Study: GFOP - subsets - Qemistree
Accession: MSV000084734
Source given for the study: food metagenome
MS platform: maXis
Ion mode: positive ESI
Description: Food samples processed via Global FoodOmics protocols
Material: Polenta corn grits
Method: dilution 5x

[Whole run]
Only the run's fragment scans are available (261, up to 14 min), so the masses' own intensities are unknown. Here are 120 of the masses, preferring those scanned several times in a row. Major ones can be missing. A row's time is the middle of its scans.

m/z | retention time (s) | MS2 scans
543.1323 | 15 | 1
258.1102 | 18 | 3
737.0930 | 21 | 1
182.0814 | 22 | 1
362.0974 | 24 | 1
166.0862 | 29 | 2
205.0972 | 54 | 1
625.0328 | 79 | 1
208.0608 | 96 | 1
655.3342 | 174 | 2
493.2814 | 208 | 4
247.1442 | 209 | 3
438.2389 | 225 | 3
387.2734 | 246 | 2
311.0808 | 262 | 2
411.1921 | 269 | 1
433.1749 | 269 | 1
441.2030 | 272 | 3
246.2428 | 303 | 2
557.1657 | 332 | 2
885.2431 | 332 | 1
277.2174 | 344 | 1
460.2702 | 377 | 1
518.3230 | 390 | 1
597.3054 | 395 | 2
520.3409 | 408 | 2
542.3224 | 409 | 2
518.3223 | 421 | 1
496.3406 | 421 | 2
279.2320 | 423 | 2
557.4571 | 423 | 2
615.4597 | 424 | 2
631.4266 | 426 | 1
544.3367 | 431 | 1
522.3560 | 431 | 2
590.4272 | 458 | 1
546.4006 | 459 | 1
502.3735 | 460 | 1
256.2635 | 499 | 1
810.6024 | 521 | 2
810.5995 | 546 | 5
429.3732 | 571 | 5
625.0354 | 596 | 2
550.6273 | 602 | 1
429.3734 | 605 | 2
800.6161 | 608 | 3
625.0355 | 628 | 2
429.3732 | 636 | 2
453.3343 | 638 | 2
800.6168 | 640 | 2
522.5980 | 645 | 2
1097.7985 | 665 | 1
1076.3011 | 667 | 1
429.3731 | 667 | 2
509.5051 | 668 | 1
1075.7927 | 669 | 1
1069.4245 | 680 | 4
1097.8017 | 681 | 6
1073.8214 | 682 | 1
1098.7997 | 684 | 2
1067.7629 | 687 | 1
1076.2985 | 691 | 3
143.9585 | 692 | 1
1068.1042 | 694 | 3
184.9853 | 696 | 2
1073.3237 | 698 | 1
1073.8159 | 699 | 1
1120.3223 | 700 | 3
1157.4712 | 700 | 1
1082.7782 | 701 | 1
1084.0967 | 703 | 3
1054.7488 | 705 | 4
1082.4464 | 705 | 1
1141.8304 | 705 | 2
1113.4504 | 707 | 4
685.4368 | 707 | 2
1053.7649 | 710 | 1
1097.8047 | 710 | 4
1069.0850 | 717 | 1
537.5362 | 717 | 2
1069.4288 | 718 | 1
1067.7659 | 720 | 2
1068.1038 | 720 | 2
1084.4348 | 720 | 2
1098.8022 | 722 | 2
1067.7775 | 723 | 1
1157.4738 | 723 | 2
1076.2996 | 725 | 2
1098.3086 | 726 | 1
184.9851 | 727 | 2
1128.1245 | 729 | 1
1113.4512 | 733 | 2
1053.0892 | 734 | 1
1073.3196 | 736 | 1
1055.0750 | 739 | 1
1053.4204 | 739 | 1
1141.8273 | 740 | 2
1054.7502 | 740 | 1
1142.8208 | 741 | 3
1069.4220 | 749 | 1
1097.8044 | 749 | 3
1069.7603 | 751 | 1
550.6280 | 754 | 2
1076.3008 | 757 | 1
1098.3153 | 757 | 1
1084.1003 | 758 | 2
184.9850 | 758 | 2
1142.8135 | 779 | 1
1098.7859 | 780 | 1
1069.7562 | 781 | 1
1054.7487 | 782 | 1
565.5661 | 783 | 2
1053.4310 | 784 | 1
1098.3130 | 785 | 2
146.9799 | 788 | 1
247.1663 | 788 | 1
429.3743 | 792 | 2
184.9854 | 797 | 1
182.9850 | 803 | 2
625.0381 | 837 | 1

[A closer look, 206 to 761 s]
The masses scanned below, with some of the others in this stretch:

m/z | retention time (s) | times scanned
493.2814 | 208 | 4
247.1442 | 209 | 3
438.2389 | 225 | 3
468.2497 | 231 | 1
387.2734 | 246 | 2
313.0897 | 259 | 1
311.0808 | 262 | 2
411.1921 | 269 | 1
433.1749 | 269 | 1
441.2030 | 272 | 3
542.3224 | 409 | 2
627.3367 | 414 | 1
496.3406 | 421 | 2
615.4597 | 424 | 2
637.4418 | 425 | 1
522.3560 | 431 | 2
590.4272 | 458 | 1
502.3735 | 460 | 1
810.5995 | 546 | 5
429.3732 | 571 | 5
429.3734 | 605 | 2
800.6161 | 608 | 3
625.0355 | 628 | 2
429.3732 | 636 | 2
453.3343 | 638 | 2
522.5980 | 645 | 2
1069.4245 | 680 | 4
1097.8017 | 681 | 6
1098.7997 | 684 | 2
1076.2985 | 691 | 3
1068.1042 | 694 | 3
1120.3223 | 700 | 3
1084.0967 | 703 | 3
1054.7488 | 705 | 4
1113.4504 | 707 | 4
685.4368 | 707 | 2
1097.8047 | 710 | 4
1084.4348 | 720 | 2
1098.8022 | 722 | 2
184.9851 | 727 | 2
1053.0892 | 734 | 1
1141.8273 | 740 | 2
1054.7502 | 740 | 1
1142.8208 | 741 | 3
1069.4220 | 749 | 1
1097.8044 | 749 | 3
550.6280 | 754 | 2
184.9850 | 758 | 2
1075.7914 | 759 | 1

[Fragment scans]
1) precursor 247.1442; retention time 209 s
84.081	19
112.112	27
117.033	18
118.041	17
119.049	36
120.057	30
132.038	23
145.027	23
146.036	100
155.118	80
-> Ranked ion formulas (unconfirmed): C14H19N2O2+, score 0.61. Assuming C14H19N2O2+: peaks explained: 155.118 C8H15N2O+, 119.049 C8H7O+, 117.033 C8H5O+, 112.112 C7H14N+, 84.081 C5H10N+. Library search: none.

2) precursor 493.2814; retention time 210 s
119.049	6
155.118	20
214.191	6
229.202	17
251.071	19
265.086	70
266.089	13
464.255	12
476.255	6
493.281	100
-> Tentatively O=C1C2c3cc(ccc3OC2c2ccc(O)cc2)C2CC(O)=NCCCN1CCCCNCCCN2 or a related isomer (C28H36N4O4, [M+H]+).
Peak formulas, by exact mass: 119.049 C8H7O+; 155.118 C8H15N2O+; 214.191 C11H24N3O+; 229.202 C11H25N4O+; 251.071 C16H11O3+; 265.086 C17H13O3+; 464.255 C27H34N3O4+ loss of CH3N; 476.255 C28H34N3O4+ loss of NH3; 493.281 C28H37N4O4+ (precursor)
Ranked candidates for C28H36N4O4 [M+H]+: 0.35 O=C1C2c3cc(ccc3OC2c2ccc(O)cc2)C2CC(O)=NCCCN1CCCCNCCCN2; 0.12 O=C1CC2NCCCNCCCCN(CCCN1)C(=O)C=Cc1ccc(O)c(c1)Oc1ccc2cc1; 0.11 O=C1CC2NCCCNCCCCN(CCCN1)C(=O)C1c3c(cccc32)OC1c1ccc(O)cc1; 0.06 O=C1CC2NCCCCNCCCN(CCCN1)C(=O)C1c3cc2ccc3OC1c1ccc(O)cc1; 0.36 other

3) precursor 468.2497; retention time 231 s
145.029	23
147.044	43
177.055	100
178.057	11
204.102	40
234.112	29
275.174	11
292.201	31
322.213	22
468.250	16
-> Tentatively COc1cc(C=CC(=O)NCCCCN(CCCN)C(=O)C=Cc2ccc(O)cc2)ccc1O or a related isomer (C26H33N3O5, [M+H]+).
Peak formulas, by exact mass: 145.029 C9H5O2+; 147.044 C9H7O2+; 177.055 C10H9O3+; 204.102 C12H14NO2+; 234.112 C13H16NO3+; 275.174 C16H23N2O2+; 292.201 C16H26N3O2+; 468.250 C26H34N3O5+ (precursor)
Ranked candidates for C26H33N3O5 [M+H]+: 0.12 COc1cc(C=CC(=O)NCCCCN(CCCN)C(=O)C=Cc2ccc(O)cc2)ccc1O; 0.11 COc1cc(C=CC(=O)NCCCCNCCCNC(=O)C=Cc2ccc(O)cc2)ccc1O; 0.10 COc1cc(C=CC(=O)N(CCCCN)CCCNC(=O)C=Cc2ccc(O)cc2)ccc1O; 0.05 COc1cc(C=CC(=O)NCCCNCCCCNC(=O)C=Cc2ccc(O)cc2)ccc1O; 0.62 other

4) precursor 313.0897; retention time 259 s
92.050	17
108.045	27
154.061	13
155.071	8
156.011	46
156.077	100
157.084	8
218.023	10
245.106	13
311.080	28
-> Fragments with one fitting formula: 108.045 C6H6NO+, 92.050 C6H6N+. No formula scored well. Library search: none.

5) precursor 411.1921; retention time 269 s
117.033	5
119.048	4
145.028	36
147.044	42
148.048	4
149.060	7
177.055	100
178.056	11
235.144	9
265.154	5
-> Likely COc1cc(C=CC(=O)NCCCCNC(=O)C=Cc2ccc(O)cc2)ccc1O (C23H26N2O5, [M+H]+).
Peak formulas, by exact mass: 117.033 C8H5O+; 145.028 C9H5O2+; 147.044 C9H7O2+ coumaroyl acylium; 149.060 C9H9O2+; 177.055 C10H9O3+ feruloyl acylium; 235.144 C13H19N2O2+ (piece *NCCCCNC(=O)C=Cc1ccc(O)cc1); 265.154 C14H21N2O3+
Ranked candidates for C23H26N2O5 [M+H]+: 0.73 COc1cc(C=CC(=O)NCCCCNC(=O)C=Cc2ccc(O)cc2)ccc1O; 0.04 Coumaroyl feruloylputrescine, COc1cc(C=CC(=O)N(CCCCN)C(=O)C=Cc2ccc(O)cc2)ccc1O; 0.23 other

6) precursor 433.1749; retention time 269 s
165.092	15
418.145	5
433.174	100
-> Comes out with scan 5, and the two masses fit one molecule, C23H26N2O5, as [M+H]+ there and [M+Na]+ here. So this ion is probably C23H26N2NaO5+.

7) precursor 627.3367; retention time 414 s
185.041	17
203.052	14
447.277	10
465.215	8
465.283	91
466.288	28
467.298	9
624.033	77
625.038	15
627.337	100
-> Likely formula C30H52O12 ([M+Na]+, ion C30H52NaO12+).

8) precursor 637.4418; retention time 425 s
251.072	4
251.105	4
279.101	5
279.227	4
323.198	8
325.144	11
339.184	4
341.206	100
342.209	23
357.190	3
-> Ranked ion formulas (unconfirmed): C35H61N2O8+, score 0.15. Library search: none.

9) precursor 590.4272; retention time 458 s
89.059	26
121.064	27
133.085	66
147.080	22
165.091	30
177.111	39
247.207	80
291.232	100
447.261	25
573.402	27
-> Tentatively CCCCCCCCCc1ccc(OCCOCCOCCOCCOCCOCCOCCOCCO)cc1 or a related isomer (C31H56O9, [M+NH4]+).
Peak formulas, by exact mass: 121.064 C8H9O+; 147.080 C10H11O+; 165.091 C10H13O2+; 247.207 C17H27O+; 291.232 C19H31O2+; 573.402 C31H57O9+ loss of NH3
Ranked candidates for C31H56O9 [M+NH4]+: 0.19 CCCCCCC(C)(C)c1ccc(OCCOCCOCCOCCOCCOCCOCCOCCO)cc1; 0.19 CCCCCCCCCc1ccc(OCCOCCOCCOCCOCCOCCOCCOCCO)cc1; 0.62 other

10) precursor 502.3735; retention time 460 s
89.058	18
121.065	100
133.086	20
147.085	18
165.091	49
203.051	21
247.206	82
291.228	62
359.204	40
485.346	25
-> Tentatively CCCCCCCCCc1ccc(OCCOCCOCCOCCOCCOCCO)cc1 or a related isomer (C27H48O7, [M+NH4]+).
Peak formulas, by exact mass: 121.065 C8H9O+; 165.091 C10H13O2+; 247.206 C17H27O+; 485.346 C27H49O7+ loss of NH3
Ranked candidates for C27H48O7 [M+NH4]+: 0.37 CCCCCCCCCc1ccc(OCCOCCOCCOCCOCCOCCO)cc1; 0.29 CCCCCCC(C)(C)c1ccc(OCCOCCOCCOCCOCCOCCO)cc1; 0.04 CCC(C)CCC(CC)c1ccc(OCCOCCOCCOCCOCCOCCO)cc1; 0.30 other

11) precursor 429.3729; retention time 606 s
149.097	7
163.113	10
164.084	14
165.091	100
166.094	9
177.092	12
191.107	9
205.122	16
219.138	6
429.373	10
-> Likely formula C29H48O2 ([M+H]+, ion C29H49O2+).
Peak formulas, by exact mass: 149.097 C10H13O+; 164.084 C10H12O2+•; 165.091 C10H13O2+; 191.107 C12H15O2+; 205.122 C13H17O2+; 219.138 C14H19O2+; 429.373 C29H49O2+ (precursor)

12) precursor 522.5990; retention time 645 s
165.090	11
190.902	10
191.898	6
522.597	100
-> Ion formula probably C36H76N+.

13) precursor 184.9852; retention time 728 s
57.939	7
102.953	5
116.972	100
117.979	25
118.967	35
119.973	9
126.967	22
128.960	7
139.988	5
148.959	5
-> Likely inorganic or metal-containing ion.

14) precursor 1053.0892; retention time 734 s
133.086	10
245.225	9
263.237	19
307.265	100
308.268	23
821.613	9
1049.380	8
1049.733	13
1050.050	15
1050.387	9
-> No formula scored well. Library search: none.

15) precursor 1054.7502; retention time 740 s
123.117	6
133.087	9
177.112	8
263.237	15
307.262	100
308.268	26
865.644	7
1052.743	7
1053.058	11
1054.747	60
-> Fragments with one fitting formula: 133.087 C6H13O3+, 123.117 C9H15+. No formula scored well. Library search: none.

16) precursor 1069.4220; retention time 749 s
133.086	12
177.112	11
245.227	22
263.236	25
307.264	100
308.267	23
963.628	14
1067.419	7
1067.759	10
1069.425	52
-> Fragments with one fitting formula: 133.086 C6H13O3+. No formula scored well. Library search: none.

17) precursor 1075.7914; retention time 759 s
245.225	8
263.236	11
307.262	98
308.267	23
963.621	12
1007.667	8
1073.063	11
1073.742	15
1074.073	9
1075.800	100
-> No formula scored well. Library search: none.

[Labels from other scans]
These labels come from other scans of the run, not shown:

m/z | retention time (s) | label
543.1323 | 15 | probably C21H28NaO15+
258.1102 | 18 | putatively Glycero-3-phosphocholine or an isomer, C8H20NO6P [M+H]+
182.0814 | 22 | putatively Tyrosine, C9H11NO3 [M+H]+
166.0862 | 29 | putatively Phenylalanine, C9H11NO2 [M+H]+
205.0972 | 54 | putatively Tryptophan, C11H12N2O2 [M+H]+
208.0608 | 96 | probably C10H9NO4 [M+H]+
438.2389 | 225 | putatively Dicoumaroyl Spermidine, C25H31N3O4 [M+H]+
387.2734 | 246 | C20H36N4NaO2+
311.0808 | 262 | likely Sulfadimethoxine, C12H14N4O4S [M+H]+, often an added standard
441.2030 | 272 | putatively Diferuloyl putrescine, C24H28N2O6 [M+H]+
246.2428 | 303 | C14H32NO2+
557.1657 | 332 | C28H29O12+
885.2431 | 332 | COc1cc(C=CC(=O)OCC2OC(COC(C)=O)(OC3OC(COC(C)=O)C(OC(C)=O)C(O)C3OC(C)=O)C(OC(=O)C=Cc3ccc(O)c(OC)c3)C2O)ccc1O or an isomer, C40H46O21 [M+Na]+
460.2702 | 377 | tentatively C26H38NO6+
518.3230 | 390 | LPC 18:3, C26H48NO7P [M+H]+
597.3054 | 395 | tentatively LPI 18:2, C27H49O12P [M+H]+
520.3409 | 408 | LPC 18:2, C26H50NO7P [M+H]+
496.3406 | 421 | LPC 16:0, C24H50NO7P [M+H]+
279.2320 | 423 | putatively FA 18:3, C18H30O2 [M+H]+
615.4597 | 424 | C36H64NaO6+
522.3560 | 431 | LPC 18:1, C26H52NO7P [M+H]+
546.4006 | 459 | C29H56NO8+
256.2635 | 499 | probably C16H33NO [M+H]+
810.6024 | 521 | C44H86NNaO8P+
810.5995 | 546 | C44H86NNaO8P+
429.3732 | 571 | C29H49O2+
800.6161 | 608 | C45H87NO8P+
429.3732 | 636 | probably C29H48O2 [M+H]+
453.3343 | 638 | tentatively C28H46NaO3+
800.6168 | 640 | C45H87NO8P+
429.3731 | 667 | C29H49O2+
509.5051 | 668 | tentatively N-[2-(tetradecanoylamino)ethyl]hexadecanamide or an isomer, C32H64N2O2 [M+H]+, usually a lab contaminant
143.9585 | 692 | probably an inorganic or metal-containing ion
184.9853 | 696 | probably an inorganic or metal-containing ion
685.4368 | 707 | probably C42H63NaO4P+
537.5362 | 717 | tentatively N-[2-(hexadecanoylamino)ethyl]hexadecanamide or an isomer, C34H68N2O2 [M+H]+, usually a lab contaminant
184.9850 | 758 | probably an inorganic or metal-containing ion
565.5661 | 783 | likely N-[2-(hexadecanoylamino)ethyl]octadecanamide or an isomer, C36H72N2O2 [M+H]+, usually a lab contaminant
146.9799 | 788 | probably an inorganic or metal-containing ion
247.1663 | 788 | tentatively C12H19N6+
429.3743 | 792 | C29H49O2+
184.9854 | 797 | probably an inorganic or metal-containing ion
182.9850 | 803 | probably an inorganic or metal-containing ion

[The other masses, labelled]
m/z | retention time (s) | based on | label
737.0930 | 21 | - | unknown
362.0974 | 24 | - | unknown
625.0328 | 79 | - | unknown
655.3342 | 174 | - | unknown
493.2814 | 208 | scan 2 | tentatively O=C1C2c3cc(ccc3OC2c2ccc(O)cc2)C2CC(O)=NCCCN1CCCCNCCCN2 or an isomer, C28H36N4O4 [M+H]+
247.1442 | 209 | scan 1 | unknown
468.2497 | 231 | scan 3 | tentatively COc1cc(C=CC(=O)NCCCCN(CCCN)C(=O)C=Cc2ccc(O)cc2)ccc1O or an isomer, C26H33N3O5 [M+H]+
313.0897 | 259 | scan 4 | unknown
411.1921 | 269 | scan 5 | likely COc1cc(C=CC(=O)NCCCCNC(=O)C=Cc2ccc(O)cc2)ccc1O, C23H26N2O5 [M+H]+
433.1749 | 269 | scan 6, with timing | probably [M+Na]+ of the molecule that gives 411.1921 (C23H26N2O5)
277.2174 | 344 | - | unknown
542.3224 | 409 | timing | probably [M+Na]+ of the molecule that gives 520.3409 (LPC 18:2)
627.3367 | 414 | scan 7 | probably C30H52O12 [M+Na]+
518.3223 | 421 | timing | probably [M+Na]+ of the molecule that gives 496.3406 (LPC 16:0)
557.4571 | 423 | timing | probably [2M+H]+ of the molecule that gives 279.2320 (putatively FA 18:3)
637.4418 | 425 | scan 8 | unknown
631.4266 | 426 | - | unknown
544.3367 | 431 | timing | probably [M+Na]+ of the molecule that gives 522.3560 (LPC 18:1)
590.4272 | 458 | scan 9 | tentatively CCCCCCCCCc1ccc(OCCOCCOCCOCCOCCOCCOCCOCCO)cc1 or an isomer, C31H56O9 [M+NH4]+, usually a lab contaminant
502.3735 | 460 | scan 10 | tentatively CCCCCCCCCc1ccc(OCCOCCOCCOCCOCCOCCO)cc1 or an isomer, C27H48O7 [M+NH4]+, usually a lab contaminant
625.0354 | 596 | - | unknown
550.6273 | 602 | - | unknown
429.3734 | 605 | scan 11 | probably C29H48O2 [M+H]+
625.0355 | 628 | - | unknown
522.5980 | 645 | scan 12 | tentatively C36H76N+
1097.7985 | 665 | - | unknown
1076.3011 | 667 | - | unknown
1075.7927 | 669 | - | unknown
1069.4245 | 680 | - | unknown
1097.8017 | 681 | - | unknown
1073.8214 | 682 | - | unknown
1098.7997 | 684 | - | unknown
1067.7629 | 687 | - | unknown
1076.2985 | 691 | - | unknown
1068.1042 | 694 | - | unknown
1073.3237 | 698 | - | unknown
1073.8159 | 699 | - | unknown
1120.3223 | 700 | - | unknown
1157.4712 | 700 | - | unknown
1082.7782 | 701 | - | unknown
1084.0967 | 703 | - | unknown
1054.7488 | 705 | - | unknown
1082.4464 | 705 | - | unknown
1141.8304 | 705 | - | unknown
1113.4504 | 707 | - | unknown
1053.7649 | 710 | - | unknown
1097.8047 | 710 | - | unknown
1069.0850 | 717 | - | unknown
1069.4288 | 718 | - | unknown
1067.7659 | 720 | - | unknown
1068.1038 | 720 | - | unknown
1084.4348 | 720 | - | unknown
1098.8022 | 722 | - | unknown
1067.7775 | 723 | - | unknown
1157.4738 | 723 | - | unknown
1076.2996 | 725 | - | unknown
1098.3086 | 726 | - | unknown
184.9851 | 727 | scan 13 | probably an inorganic or metal-containing ion
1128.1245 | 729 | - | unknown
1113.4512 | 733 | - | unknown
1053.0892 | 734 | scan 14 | unknown
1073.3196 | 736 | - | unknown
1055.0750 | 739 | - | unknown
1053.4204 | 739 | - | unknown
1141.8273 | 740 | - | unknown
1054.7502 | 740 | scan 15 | unknown
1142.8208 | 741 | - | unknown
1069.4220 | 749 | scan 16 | unknown
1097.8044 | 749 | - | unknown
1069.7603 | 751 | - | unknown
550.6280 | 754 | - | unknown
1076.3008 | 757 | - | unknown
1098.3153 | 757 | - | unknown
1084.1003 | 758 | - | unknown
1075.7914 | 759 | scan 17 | unknown
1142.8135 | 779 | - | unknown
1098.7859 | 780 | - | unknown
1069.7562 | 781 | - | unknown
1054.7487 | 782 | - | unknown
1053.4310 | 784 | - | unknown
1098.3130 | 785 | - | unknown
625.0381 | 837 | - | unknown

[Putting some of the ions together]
- At 269 s, 2 masses probably come from one molecule, likely COc1cc(C=CC(=O)NCCCCNC(=O)C=Cc2ccc(O)cc2)ccc1O (C23H26N2O5): 411.1921 [M+H]+ and 433.1749 [M+Na]+.
- At 408 s, 2 masses probably come from one molecule, LPC 18:2 (C26H50NO7P): 520.3409 [M+H]+ and 542.3224 [M+Na]+.
- At 421 s, 2 masses probably come from one molecule, LPC 16:0 (C24H50NO7P): 496.3406 [M+H]+ and 518.3223 [M+Na]+.
- At 423 s, 2 masses probably come from one molecule, putatively FA 18:3 (C18H30O2): 279.2320 [M+H]+ and 557.4571 [2M+H]+.
- At 431 s, 2 masses probably come from one molecule, LPC 18:1 (C26H52NO7P): 522.3560 [M+H]+ and 544.3367 [M+Na]+.